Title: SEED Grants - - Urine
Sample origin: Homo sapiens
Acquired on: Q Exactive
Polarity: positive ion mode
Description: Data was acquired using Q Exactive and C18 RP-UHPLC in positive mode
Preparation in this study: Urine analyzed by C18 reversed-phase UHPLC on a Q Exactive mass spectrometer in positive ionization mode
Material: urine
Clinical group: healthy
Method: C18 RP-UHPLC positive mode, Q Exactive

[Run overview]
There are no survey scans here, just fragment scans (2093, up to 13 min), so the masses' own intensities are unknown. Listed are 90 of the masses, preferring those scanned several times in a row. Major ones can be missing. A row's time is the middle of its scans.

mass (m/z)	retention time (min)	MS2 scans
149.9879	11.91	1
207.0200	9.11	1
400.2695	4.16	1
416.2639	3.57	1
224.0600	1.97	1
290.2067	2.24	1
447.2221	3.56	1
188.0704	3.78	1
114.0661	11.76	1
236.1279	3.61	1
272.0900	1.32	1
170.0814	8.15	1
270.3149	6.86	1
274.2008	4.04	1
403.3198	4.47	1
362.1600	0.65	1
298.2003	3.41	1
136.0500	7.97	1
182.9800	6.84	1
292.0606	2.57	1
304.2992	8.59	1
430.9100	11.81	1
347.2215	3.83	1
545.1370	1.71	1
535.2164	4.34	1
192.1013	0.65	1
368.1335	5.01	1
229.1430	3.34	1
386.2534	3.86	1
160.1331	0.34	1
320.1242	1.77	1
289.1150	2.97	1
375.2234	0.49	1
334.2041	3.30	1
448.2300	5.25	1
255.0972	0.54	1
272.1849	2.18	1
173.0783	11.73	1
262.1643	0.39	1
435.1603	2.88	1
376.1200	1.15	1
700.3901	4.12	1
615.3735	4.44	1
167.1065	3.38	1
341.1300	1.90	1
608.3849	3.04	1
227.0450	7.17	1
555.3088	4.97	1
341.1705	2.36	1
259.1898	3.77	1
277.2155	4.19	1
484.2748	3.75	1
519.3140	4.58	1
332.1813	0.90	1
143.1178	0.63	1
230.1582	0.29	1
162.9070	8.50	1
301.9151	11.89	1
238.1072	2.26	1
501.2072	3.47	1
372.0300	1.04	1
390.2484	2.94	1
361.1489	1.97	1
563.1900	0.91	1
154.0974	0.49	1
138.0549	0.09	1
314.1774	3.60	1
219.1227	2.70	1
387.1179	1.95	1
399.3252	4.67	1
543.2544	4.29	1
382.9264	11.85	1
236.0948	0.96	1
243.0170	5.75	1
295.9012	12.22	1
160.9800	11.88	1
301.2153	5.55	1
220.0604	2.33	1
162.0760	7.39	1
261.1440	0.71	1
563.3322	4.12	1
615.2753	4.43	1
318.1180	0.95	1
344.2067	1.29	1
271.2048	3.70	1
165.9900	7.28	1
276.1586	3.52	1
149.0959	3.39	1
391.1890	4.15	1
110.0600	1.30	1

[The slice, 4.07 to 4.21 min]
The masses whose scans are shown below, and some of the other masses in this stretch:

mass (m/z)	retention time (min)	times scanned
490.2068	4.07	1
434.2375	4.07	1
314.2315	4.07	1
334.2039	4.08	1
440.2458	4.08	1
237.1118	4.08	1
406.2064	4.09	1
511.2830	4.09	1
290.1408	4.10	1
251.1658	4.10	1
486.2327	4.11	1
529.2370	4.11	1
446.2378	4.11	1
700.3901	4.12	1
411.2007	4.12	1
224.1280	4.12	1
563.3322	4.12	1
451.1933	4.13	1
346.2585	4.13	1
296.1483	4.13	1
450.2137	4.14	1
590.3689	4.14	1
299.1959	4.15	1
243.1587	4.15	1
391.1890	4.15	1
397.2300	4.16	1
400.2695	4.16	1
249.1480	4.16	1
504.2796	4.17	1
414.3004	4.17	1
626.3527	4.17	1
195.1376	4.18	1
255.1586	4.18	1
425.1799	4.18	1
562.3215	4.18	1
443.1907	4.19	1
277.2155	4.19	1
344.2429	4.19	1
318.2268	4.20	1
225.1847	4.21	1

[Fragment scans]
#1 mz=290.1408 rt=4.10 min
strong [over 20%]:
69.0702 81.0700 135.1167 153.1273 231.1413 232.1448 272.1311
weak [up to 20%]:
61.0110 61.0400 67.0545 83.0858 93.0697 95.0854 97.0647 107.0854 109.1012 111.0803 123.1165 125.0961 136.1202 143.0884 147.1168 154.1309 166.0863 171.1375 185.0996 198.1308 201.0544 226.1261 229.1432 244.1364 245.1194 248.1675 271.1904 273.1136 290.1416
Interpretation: Best formula C13H23NO4S as [M+H]+; not identified further.
Annotated peaks: 290.1416 C13H24NO4S+ (precursor) | 272.1311 C13H22NO3S+ loss of H2O | 245.1194 C12H21O3S+ loss of CH3NO | 244.1364 C12H22NO2S+ loss of CH2O2 | 231.1413 C12H23O2S+ loss of CHNO2 | 229.1432 C12H21O4+ loss of CH3NS | 226.1261 C12H20NOS+ loss of CH2O2 + H2O | 198.1308 C11H20NS+ loss of C2H4O4 | 185.0996 C10H17OS+ loss of C3H7NO3 | 171.1375 C10H19O2+ loss of C3H5NO2S | 166.0863 C9H12NO2+ | 153.1273 C10H17O+ loss of C3H7NO3S | 147.1168 C11H15+ | 143.0884 C8H15S+ loss of C5H9NO4 | 135.1167 C10H15+ loss of C3H9NO4S | 125.0961 C8H13O+ loss of C5H11NO3S | 123.1165 C9H15+ loss of C4H9NO4S | 111.0803 C7H11O+ loss of C6H13NO3S | 109.1012 C8H13+ loss of C5H11NO4S | 107.0854 C8H11+ loss of C5H13NO4S | 97.0647 C6H9O+ loss of C7H15NO3S | 95.0854 C7H11+ loss of C6H13NO4S | 93.0697 C7H9+ loss of C6H15NO4S | 83.0858 C6H11+ | 81.0700 C6H9+ | 69.0702 C5H9+ | 67.0545 C5H7+ | 61.0110 C2H5S+

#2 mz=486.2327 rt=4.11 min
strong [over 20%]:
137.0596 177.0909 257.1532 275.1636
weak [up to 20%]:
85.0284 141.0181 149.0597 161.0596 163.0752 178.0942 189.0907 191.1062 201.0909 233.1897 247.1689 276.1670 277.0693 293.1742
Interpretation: C23H36NO10+; most likely C23H32O10 as [M+NH4]+. No structure assigned. Estimated probability 0.98.
Annotated peaks: 293.1742 C17H25O4+ loss of C6H11NO6 | 275.1636 C17H23O3+ | 257.1532 C17H21O2+ | 247.1689 C16H23O2+ | 233.1897 C16H25O+ | 201.0909 C13H13O2+ | 191.1062 C12H15O2+ | 189.0907 C12H13O2+ | 177.0909 C11H13O2+ | 163.0752 C10H11O2+ | 161.0596 C10H9O2+ | 149.0597 C9H9O2+ | 141.0181 C6H5O4+ | 137.0596 C8H9O2+ | 85.0284 C4H5O2+

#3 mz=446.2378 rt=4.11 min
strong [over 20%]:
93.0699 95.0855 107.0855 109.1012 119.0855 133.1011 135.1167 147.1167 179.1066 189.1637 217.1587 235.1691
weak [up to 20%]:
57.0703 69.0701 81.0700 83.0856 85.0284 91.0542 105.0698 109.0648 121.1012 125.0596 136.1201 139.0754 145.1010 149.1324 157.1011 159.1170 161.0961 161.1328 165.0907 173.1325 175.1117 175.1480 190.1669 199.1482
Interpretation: C21H36NO9+; most likely C21H32O9 as [M+NH4]+. No structure assigned. Estimated probability 0.97.
Annotated peaks: 235.1691 C15H23O2+ | 217.1587 C15H21O+ | 199.1482 C15H19+ | 189.1637 C14H21+ | 179.1066 C11H15O2+ | 175.1480 C13H19+ | 175.1117 C12H15O+ | 173.1325 C13H17+ | 165.0907 C10H13O2+ | 161.1328 C12H17+ | 161.0961 C11H13O+ | 159.1170 C12H15+ | 157.1011 C12H13+ | 149.1324 C11H17+ | 147.1167 C11H15+ | 145.1010 C11H13+ | 139.0754 C8H11O2+ | 135.1167 C10H15+ | 133.1011 C10H13+ | 125.0596 C7H9O2+ | 121.1012 C9H13+ | 119.0855 C9H11+ | 109.1012 C8H13+ | 109.0648 C7H9O+ | 107.0855 C8H11+ | 105.0698 C8H9+ | 95.0855 C7H11+ | 93.0699 C7H9+ | 91.0542 C7H7+ | 85.0284 C4H5O2+ | 83.0856 C6H11+ | 81.0700 C6H9+ | 69.0701 C5H9+ | 57.0703 C4H9+

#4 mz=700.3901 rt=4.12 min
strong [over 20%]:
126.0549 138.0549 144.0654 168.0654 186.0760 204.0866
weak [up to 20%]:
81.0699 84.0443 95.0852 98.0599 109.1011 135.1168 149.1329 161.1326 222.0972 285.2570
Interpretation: The ion is C35H58NO13+. Estimated probability 0.92.
Annotated peaks: 285.2570 C21H33+ | 222.0972 C8H16NO6+ | 204.0866 C8H14NO5+ | 186.0760 C8H12NO4+ | 168.0654 C8H10NO3+ | 161.1326 C12H17+ | 149.1329 C11H17+ | 144.0654 C6H10NO3+ | 138.0549 C7H8NO2+ | 135.1168 C10H15+ | 126.0549 C6H8NO2+ | 109.1011 C8H13+ | 98.0599 C5H8NO+ | 95.0852 C7H11+ | 84.0443 C4H6NO+ | 81.0699 C6H9+

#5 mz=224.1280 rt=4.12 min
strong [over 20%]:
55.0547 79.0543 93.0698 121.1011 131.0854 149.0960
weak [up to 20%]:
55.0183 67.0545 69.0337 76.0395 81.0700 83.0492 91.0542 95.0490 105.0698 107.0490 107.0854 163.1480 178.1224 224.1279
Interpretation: The ion is C12H18NO3+. Estimated probability 1.00. Class: Carboxylic acids and derivatives.
Annotated peaks: 224.1279 C12H18NO3+ (precursor) | 178.1224 C11H16NO+ loss of CH2O2 | 149.0960 C10H13O+ loss of C2H5NO2 | 131.0854 C10H11+ loss of C2H7NO3 | 121.1011 C9H13+ loss of C3H5NO3 | 107.0854 C8H11+ loss of C4H7NO3 | 107.0490 C7H7O+ loss of C5H11NO2 | 105.0698 C8H9+ loss of C4H9NO3 | 95.0490 C6H7O+ loss of C6H11NO2 | 93.0698 C7H9+ loss of C5H9NO3 | 91.0542 C7H7+ loss of C5H11NO3 | 83.0492 C5H7O+ loss of C7H11NO2 | 81.0700 C6H9+ loss of C6H9NO3 | 79.0543 C6H7+ loss of C6H11NO3 | 76.0395 C2H6NO2+ loss of C10H12O | 69.0337 C4H5O+ loss of C8H13NO2 | 67.0545 C5H7+ loss of C7H11NO3 | 55.0547 C4H7+ loss of C8H11NO3 | 55.0183 C3H3O+ loss of C9H15NO2

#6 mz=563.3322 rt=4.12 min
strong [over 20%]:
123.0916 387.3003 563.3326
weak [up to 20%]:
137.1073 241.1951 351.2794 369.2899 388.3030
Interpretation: C30H47N2O8+; most likely C30H46N2O8 as [M+H]+. No structure assigned. Estimated probability 0.85.
Annotated peaks: 563.3326 C30H47N2O8+ (precursor) | 387.3003 C24H39N2O2+ loss of C6H8O6 | 369.2899 C24H37N2O+ loss of C6H10O7 | 351.2794 C24H35N2+ | 241.1951 C18H25+ | 137.1073 C8H13N2+ | 123.0916 C7H11N2+

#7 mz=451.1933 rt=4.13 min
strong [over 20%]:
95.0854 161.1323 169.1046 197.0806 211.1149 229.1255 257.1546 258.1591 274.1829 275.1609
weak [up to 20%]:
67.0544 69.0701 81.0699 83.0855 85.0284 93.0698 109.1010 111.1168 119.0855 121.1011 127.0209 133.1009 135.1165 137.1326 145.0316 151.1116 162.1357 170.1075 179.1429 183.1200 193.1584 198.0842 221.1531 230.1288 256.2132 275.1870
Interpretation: Comes out with scan 3, and the two masses fit one molecule, C21H32O9, as [M+NH4]+ there and [M+Na]+ here. The ion is then C21H32NaO9+.
Annotated peaks: 275.1609 C15H24NaO3+ loss of C6H8O6 | 257.1546 C17H21O2+ | 221.1531 C14H21O2+ | 197.0806 C10H13O4+ | 193.1584 C13H21O+ | 179.1429 C12H19O+ | 161.1323 C12H17+ | 151.1116 C10H15O+ | 137.1326 C10H17+ | 135.1165 C10H15+ | 133.1009 C10H13+ | 121.1011 C9H13+ | 119.0855 C9H11+ | 111.1168 C8H15+ | 109.1010 C8H13+ | 95.0854 C7H11+ | 93.0698 C7H9+ | 85.0284 C4H5O2+ | 83.0855 C6H11+ | 81.0699 C6H9+ | 69.0701 C5H9+ | 67.0544 C5H7+

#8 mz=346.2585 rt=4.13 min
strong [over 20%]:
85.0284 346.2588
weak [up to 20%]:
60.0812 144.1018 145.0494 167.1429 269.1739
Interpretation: acylcarnitine; CAR 11:0;O; C18H35NO5; [M+H]+.
Annotated peaks: 346.2588 C18H36NO5+ (precursor) | 269.1739 C15H25O4+ | 167.1429 C11H19O+ loss of C7H17NO4 | 145.0494 C6H9O4+ | 144.1018 C7H14NO2+ | 85.0284 C4H5O2+ | 60.0812 C3H10N+

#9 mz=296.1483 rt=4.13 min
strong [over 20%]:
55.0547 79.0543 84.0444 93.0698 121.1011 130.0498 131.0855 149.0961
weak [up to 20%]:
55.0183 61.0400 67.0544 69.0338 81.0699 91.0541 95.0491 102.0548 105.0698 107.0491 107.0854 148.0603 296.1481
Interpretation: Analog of FA 10:3 amide of glutamine; mass difference +0.9840, +O -HN. Ion C15H22NO5+, neutral C15H21NO5. Treat the relationship as a lead only.
Annotated peaks: 296.1481 C15H22NO5+ (precursor) | 149.0961 C10H13O+ loss of C5H9NO4 | 148.0603 C5H10NO4+ loss of C10H12O | 131.0855 C10H11+ loss of C5H11NO5 | 130.0498 C5H8NO3+ loss of C10H14O2 | 121.1011 C9H13+ loss of C6H9NO5 | 107.0854 C8H11+ loss of C7H11NO5 | 107.0491 C7H7O+ loss of C8H15NO4 | 105.0698 C8H9+ loss of C7H13NO5 | 102.0548 C4H8NO2+ loss of C11H14O3 | 95.0491 C6H7O+ | 93.0698 C7H9+ | 91.0541 C7H7+ | 84.0444 C4H6NO+ | 81.0699 C6H9+ | 79.0543 C6H7+ | 67.0544 C5H7+ | 55.0547 C4H7+ | 55.0183 C3H3O+

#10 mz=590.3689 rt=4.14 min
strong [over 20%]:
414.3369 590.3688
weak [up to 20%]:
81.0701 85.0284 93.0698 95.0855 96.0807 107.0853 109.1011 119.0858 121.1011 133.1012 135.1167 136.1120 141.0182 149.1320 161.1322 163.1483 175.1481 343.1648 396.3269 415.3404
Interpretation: C33H52NO8+; most likely C33H51NO8 as [M+H]+. No structure assigned. Estimated probability 0.91.
Annotated peaks: 590.3688 C33H52NO8+ (precursor) | 414.3369 C27H44NO2+ loss of C6H8O6 | 396.3269 C27H42NO+ loss of C6H10O7 | 175.1481 C13H19+ | 163.1483 C12H19+ | 161.1322 C12H17+ | 149.1320 C11H17+ | 141.0182 C6H5O4+ | 136.1120 C9H14N+ | 135.1167 C10H15+ | 133.1012 C10H13+ | 121.1011 C9H13+ | 119.0858 C9H11+ | 109.1011 C8H13+ | 107.0853 C8H11+ | 96.0807 C6H10N+ | 95.0855 C7H11+ | 93.0698 C7H9+ | 85.0284 C4H5O2+ | 81.0701 C6H9+

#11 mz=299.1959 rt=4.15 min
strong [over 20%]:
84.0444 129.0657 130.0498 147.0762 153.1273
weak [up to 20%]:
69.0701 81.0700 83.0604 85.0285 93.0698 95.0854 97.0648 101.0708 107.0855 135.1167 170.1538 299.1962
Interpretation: The ion is C15H27N2O4+. Estimated probability 1.00.
Annotated peaks: 299.1962 C15H27N2O4+ (precursor) | 170.1538 C10H20NO+ loss of C5H7NO3 | 153.1273 C10H17O+ loss of C5H10N2O3 | 147.0762 C5H11N2O3+ loss of C10H16O | 135.1167 C10H15+ loss of C5H12N2O4 | 130.0498 C5H8NO3+ loss of C10H19NO | 129.0657 C5H9N2O2+ loss of C10H18O2 | 107.0855 C8H11+ loss of C7H16N2O4 | 101.0708 C4H9N2O+ loss of C11H18O3 | 97.0648 C6H9O+ | 95.0854 C7H11+ | 93.0698 C7H9+ | 85.0285 C4H5O2+ | 84.0444 C4H6NO+ | 83.0604 C4H7N2+ | 81.0700 C6H9+ | 69.0701 C5H9+

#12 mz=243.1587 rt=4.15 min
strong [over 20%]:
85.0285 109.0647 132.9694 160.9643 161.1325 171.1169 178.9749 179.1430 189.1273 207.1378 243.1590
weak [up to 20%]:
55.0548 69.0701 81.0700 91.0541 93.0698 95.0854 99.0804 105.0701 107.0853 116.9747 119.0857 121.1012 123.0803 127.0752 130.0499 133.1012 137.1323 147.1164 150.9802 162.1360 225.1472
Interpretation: C13H23O4+; most likely C13H22O4 as [M+H]+. No structure assigned. Estimated probability 0.75.
Annotated peaks: 243.1590 C13H23O4+ (precursor) | 225.1472 C13H21O3+ loss of H2O | 207.1378 C13H19O2+ loss of 2 H2O | 189.1273 C13H17O+ loss of 3 H2O | 179.1430 C12H19O+ loss of CH2O2 + H2O | 171.1169 C13H15+ | 161.1325 C12H17+ | 147.1164 C11H15+ | 137.1323 C10H17+ loss of C3H6O4 | 133.1012 C10H13+ | 127.0752 C7H11O2+ loss of C6H12O2 | 123.0803 C8H11O+ loss of C5H12O3 | 121.1012 C9H13+ loss of C4H10O4 | 119.0857 C9H11+ | 109.0647 C7H9O+ loss of C6H14O3 | 107.0853 C8H11+ loss of C5H12O4 | 105.0701 C8H9+ | 99.0804 C6H11O+ loss of C7H12O3 | 95.0854 C7H11+ loss of C6H12O4 | 93.0698 C7H9+ loss of C6H14O4 | 91.0541 C7H7+ | 85.0285 C4H5O2+ loss of C9H18O2 | 81.0700 C6H9+ loss of C7H14O4 | 69.0701 C5H9+ loss of C8H14O4 | 55.0548 C4H7+ loss of C9H16O4

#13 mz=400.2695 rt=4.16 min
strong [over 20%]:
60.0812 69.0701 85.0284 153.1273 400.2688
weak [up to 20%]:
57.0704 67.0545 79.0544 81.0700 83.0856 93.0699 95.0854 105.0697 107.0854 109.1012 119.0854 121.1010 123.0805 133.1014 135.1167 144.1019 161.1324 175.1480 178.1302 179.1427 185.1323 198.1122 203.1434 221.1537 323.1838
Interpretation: Fragments are those of a acylcarnitine. Mass fits CAR 14:2;O2, C21H37NO6, as [M+H]+.
Annotated peaks: 400.2688 C21H38NO6+ (precursor) | 323.1838 C18H27O5+ | 221.1537 C14H21O2+ loss of C7H17NO4 | 203.1434 C14H19O+ | 198.1122 C10H16NO3+ | 185.1323 C14H17+ | 179.1427 C12H19O+ | 175.1480 C13H19+ | 161.1324 C12H17+ | 153.1273 C10H17O+ | 144.1019 C7H14NO2+ | 135.1167 C10H15+ | 133.1014 C10H13+ | 123.0805 C8H11O+ | 121.1010 C9H13+ | 119.0854 C9H11+ | 109.1012 C8H13+ | 107.0854 C8H11+ | 105.0697 C8H9+ | 95.0854 C7H11+ | 93.0699 C7H9+ | 85.0284 C4H5O2+ | 83.0856 C6H11+ | 81.0700 C6H9+ | 79.0544 C6H7+ | 69.0701 C5H9+ | 67.0545 C5H7+ | 60.0812 C3H10N+ | 57.0704 C4H9+

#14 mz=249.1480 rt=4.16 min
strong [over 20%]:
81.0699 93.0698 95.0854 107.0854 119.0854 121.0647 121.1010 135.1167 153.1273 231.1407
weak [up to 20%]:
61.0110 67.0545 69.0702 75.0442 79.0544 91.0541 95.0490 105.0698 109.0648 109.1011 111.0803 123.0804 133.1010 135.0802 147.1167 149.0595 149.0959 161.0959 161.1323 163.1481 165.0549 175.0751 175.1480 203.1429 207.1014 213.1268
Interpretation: The ion is C15H21O3+. Estimated probability 1.00.
Annotated peaks: 213.1268 C15H17O+ loss of 2 H2O | 207.1014 C12H15O3+ loss of C3H6 | 203.1429 C14H19O+ loss of CH2O2 | 175.1480 C13H19+ loss of C2H2O3 | 175.0751 C11H11O2+ loss of C4H10O | 165.0549 C9H9O3+ loss of C6H12 | 163.1481 C12H19+ loss of C3H2O3 | 161.1323 C12H17+ loss of C3H4O3 | 161.0959 C11H13O+ loss of C4H8O2 | 153.1273 C10H17O+ loss of C5H4O2 | 149.0959 C10H13O+ loss of C5H8O2 | 149.0595 C9H9O2+ loss of C6H12O | 147.1167 C11H15+ loss of C4H6O3 | 135.1167 C10H15+ loss of C5H6O3 | 135.0802 C9H11O+ loss of C6H10O2 | 133.1010 C10H13+ loss of C5H8O3 | 123.0804 C8H11O+ loss of C7H10O2 | 121.1010 C9H13+ loss of C6H8O3 | 121.0647 C8H9O+ loss of C7H12O2 | 119.0854 C9H11+ loss of C6H10O3 | 111.0803 C7H11O+ loss of C8H10O2 | 109.1011 C8H13+ loss of C7H8O3 | 109.0648 C7H9O+ loss of C8H12O2 | 107.0854 C8H11+ loss of C7H10O3 | 105.0698 C8H9+ loss of C7H12O3 | 95.0854 C7H11+ loss of C8H10O3 | 95.0490 C6H7O+ loss of C9H14O2 | 93.0698 C7H9+ loss of C8H12O3 | 91.0541 C7H7+ loss of C8H14O3 | 81.0699 C6H9+ loss of C9H12O3 | 79.0544 C6H7+ loss of C9H14O3 | 75.0442 C3H7O2+ loss of C12H14O | 69.0702 C5H9+ loss of C10H12O3 | 67.0545 C5H7+ loss of C10H14O3

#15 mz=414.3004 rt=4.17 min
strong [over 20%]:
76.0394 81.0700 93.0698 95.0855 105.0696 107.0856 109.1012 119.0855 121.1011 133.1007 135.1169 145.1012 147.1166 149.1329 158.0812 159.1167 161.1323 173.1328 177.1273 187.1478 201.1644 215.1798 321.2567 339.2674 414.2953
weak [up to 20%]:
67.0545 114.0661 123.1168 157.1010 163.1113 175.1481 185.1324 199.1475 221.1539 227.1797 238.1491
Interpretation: The ion is C26H40NO3+. Estimated probability 1.00. Class: Steroids and steroid derivatives.
Annotated peaks: 414.2953 C26H40NO3+ (precursor) | 339.2674 C24H35O+ loss of C2H5NO2 | 321.2567 C24H33+ loss of C2H7NO3 | 227.1797 C17H23+ loss of C9H17NO3 | 221.1539 C14H21O2+ loss of C12H19NO | 215.1798 C16H23+ loss of C10H17NO3 | 201.1644 C15H21+ | 199.1475 C15H19+ | 187.1478 C14H19+ | 185.1324 C14H17+ | 177.1273 C12H17O+ | 175.1481 C13H19+ | 173.1328 C13H17+ | 163.1113 C11H15O+ | 161.1323 C12H17+ | 159.1167 C12H15+ | 158.0812 C7H12NO3+ | 157.1010 C12H13+ | 149.1329 C11H17+ | 147.1166 C11H15+ | 145.1012 C11H13+ | 135.1169 C10H15+ | 133.1007 C10H13+ | 123.1168 C9H15+ | 121.1011 C9H13+ | 119.0855 C9H11+ | 109.1012 C8H13+ | 107.0856 C8H11+ | 105.0696 C8H9+ | 95.0855 C7H11+ | 93.0698 C7H9+ | 81.0700 C6H9+ | 76.0394 C2H6NO2+ | 67.0545 C5H7+

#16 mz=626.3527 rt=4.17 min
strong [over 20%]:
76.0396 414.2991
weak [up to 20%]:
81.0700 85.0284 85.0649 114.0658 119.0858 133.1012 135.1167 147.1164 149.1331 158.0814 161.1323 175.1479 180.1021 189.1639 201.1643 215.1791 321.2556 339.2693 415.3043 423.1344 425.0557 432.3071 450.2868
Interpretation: C32H52NO11+; most likely C32H51NO11 as [M+H]+. No structure assigned. Estimated probability 0.93.
Annotated peaks: 450.2868 C25H40NO6+ loss of C7H12O5 | 414.2991 C26H40NO3+ | 339.2693 C24H35O+ | 215.1791 C16H23+ | 201.1643 C15H21+ | 189.1639 C14H21+ | 180.1021 C10H14NO2+ | 175.1479 C13H19+ | 161.1323 C12H17+ | 158.0814 C7H12NO3+ | 149.1331 C11H17+ | 147.1164 C11H15+ | 135.1167 C10H15+ | 133.1012 C10H13+ | 119.0858 C9H11+ | 85.0649 C5H9O+ | 85.0284 C4H5O2+ | 81.0700 C6H9+ | 76.0396 C2H6NO2+
Candidates for C32H51NO11 [M+H]+, with the chance of each: Glycochenodeoxycholic acid 3-glucuronide, CC(CCC(=O)NCC(=O)O)C1CCC2C3C(O)CC4CC(OC5OC(C(=O)O)C(O)C(O)C5O)CCC4(C)C3CCC12C 0.17 | CC(CCC(=O)NCC(=O)O)C1CCC2C3CCC4CC(OC5OC(C(=O)O)C(O)C(O)C5O)CCC4(C)C3CC(O)C12C (in silico) 0.12 | none of these 0.71

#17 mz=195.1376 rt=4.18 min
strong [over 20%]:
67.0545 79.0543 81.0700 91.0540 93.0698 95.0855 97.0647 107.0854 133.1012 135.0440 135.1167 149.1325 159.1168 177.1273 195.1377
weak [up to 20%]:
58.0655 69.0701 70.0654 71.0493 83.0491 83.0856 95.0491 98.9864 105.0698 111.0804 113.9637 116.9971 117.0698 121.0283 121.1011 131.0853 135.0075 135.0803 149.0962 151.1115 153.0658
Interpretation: Formula only (level 4): ion C12H19O2+; adduct uncertain.
Annotated peaks: 195.1377 C12H19O2+ (precursor) | 177.1273 C12H17O+ loss of H2O | 159.1168 C12H15+ loss of 2 H2O | 151.1115 C10H15O+ loss of C2H4O | 149.1325 C11H17+ loss of CH2O2 | 149.0962 C10H13O+ loss of C2H6O | 135.1167 C10H15+ loss of C2H4O2 | 135.0803 C9H11O+ loss of C3H8O | 133.1012 C10H13+ loss of C2H6O2 | 131.0853 C10H11+ | 121.1011 C9H13+ loss of C3H6O2 | 117.0698 C9H9+ | 111.0804 C7H11O+ loss of C5H8O | 107.0854 C8H11+ loss of C4H8O2 | 105.0698 C8H9+ loss of C4H10O2 | 97.0647 C6H9O+ loss of C6H10O | 95.0855 C7H11+ loss of C5H8O2 | 95.0491 C6H7O+ loss of C6H12O | 93.0698 C7H9+ loss of C5H10O2 | 91.0540 C7H7+ loss of C5H12O2 | 83.0856 C6H11+ loss of C6H8O2 | 83.0491 C5H7O+ loss of C7H12O | 81.0700 C6H9+ loss of C6H10O2 | 79.0543 C6H7+ loss of C6H12O2 | 71.0493 C4H7O+ loss of C8H12O | 69.0701 C5H9+ loss of C7H10O2 | 67.0545 C5H7+ loss of C7H12O2

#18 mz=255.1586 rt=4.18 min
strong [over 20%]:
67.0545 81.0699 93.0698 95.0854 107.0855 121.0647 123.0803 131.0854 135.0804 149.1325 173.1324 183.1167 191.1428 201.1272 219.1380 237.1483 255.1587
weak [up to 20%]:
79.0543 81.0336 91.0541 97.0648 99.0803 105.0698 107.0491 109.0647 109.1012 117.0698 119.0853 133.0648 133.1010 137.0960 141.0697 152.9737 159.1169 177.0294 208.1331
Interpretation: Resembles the [M+H-H2O]+ spectrum of FA 18:2;O3 (m/z 311.2217); the precursor differs by -C4H8. That gives C14H23O4+. The scaffold is a hypothesis.
Annotated peaks: 255.1587 C14H23O4+ (precursor) | 237.1483 C14H21O3+ loss of H2O | 219.1380 C14H19O2+ loss of 2 H2O | 201.1272 C14H17O+ loss of 3 H2O | 183.1167 C14H15+ | 173.1324 C13H17+ | 159.1169 C12H15+ | 149.1325 C11H17+ loss of C3H6O4 | 137.0960 C9H13O+ loss of C5H10O3 | 135.0804 C9H11O+ loss of C5H12O3 | 133.1010 C10H13+ loss of C4H10O4 | 131.0854 C10H11+ | 123.0803 C8H11O+ loss of C6H12O3 | 121.0647 C8H9O+ loss of C6H14O3 | 119.0853 C9H11+ loss of C5H12O4 | 117.0698 C9H9+ | 109.1012 C8H13+ loss of C6H10O4 | 109.0647 C7H9O+ loss of C7H14O3 | 107.0855 C8H11+ loss of C6H12O4 | 107.0491 C7H7O+ loss of C7H16O3 | 105.0698 C8H9+ loss of C6H14O4 | 97.0648 C6H9O+ loss of C8H14O3 | 95.0854 C7H11+ loss of C7H12O4 | 93.0698 C7H9+ loss of C7H14O4 | 91.0541 C7H7+ loss of C7H16O4 | 81.0699 C6H9+ loss of C8H14O4 | 81.0336 C5H5O+ loss of C9H18O3 | 79.0543 C6H7+ loss of C8H16O4 | 67.0545 C5H7+ loss of C9H16O4

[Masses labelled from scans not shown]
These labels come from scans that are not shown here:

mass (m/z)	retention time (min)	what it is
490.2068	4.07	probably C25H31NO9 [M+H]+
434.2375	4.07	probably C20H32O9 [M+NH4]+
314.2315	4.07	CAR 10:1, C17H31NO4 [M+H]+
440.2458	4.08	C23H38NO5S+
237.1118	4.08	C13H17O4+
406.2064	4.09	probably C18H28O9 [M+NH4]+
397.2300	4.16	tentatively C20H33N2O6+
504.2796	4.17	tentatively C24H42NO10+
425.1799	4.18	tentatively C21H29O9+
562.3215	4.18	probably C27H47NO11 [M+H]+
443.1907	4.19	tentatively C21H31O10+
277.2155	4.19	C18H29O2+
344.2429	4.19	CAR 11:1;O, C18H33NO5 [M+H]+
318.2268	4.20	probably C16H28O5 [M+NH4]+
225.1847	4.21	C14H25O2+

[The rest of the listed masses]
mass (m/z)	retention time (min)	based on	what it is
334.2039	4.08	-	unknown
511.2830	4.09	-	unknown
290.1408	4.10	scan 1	probably C13H23NO4S [M+H]+
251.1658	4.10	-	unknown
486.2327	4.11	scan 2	probably C23H32O10 [M+NH4]+
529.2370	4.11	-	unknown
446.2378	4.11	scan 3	probably C21H32O9 [M+NH4]+
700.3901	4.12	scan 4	C35H58NO13+
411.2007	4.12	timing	probably [M+H-H2O]+ of the molecule that gives 446.2378 (C21H32O9)
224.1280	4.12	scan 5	C12H18NO3+
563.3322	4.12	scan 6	probably C30H46N2O8 [M+H]+
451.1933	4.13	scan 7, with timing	probably [M+Na]+ of the molecule that gives 446.2378 (C21H32O9)
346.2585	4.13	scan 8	CAR 11:0;O, C18H35NO5 [M+H]+
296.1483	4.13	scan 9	C15H22NO5+
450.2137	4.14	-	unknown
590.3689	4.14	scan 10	probably C33H51NO8 [M+H]+
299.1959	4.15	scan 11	C15H27N2O4+
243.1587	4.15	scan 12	probably C13H22O4 [M+H]+
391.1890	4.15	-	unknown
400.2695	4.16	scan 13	CAR 14:2;O2, C21H37NO6 [M+H]+
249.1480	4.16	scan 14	C15H21O3+
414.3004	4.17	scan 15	C26H40NO3+
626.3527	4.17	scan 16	probably C32H51NO11 [M+H]+
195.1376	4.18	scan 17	C12H19O2+
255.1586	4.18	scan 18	C14H23O4+

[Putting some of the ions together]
- At 4.11 min, 3 masses probably come from one molecule, C21H32O9: 446.2378 [M+NH4]+, 451.1933 [M+Na]+ and 411.2007 [M+H-H2O]+.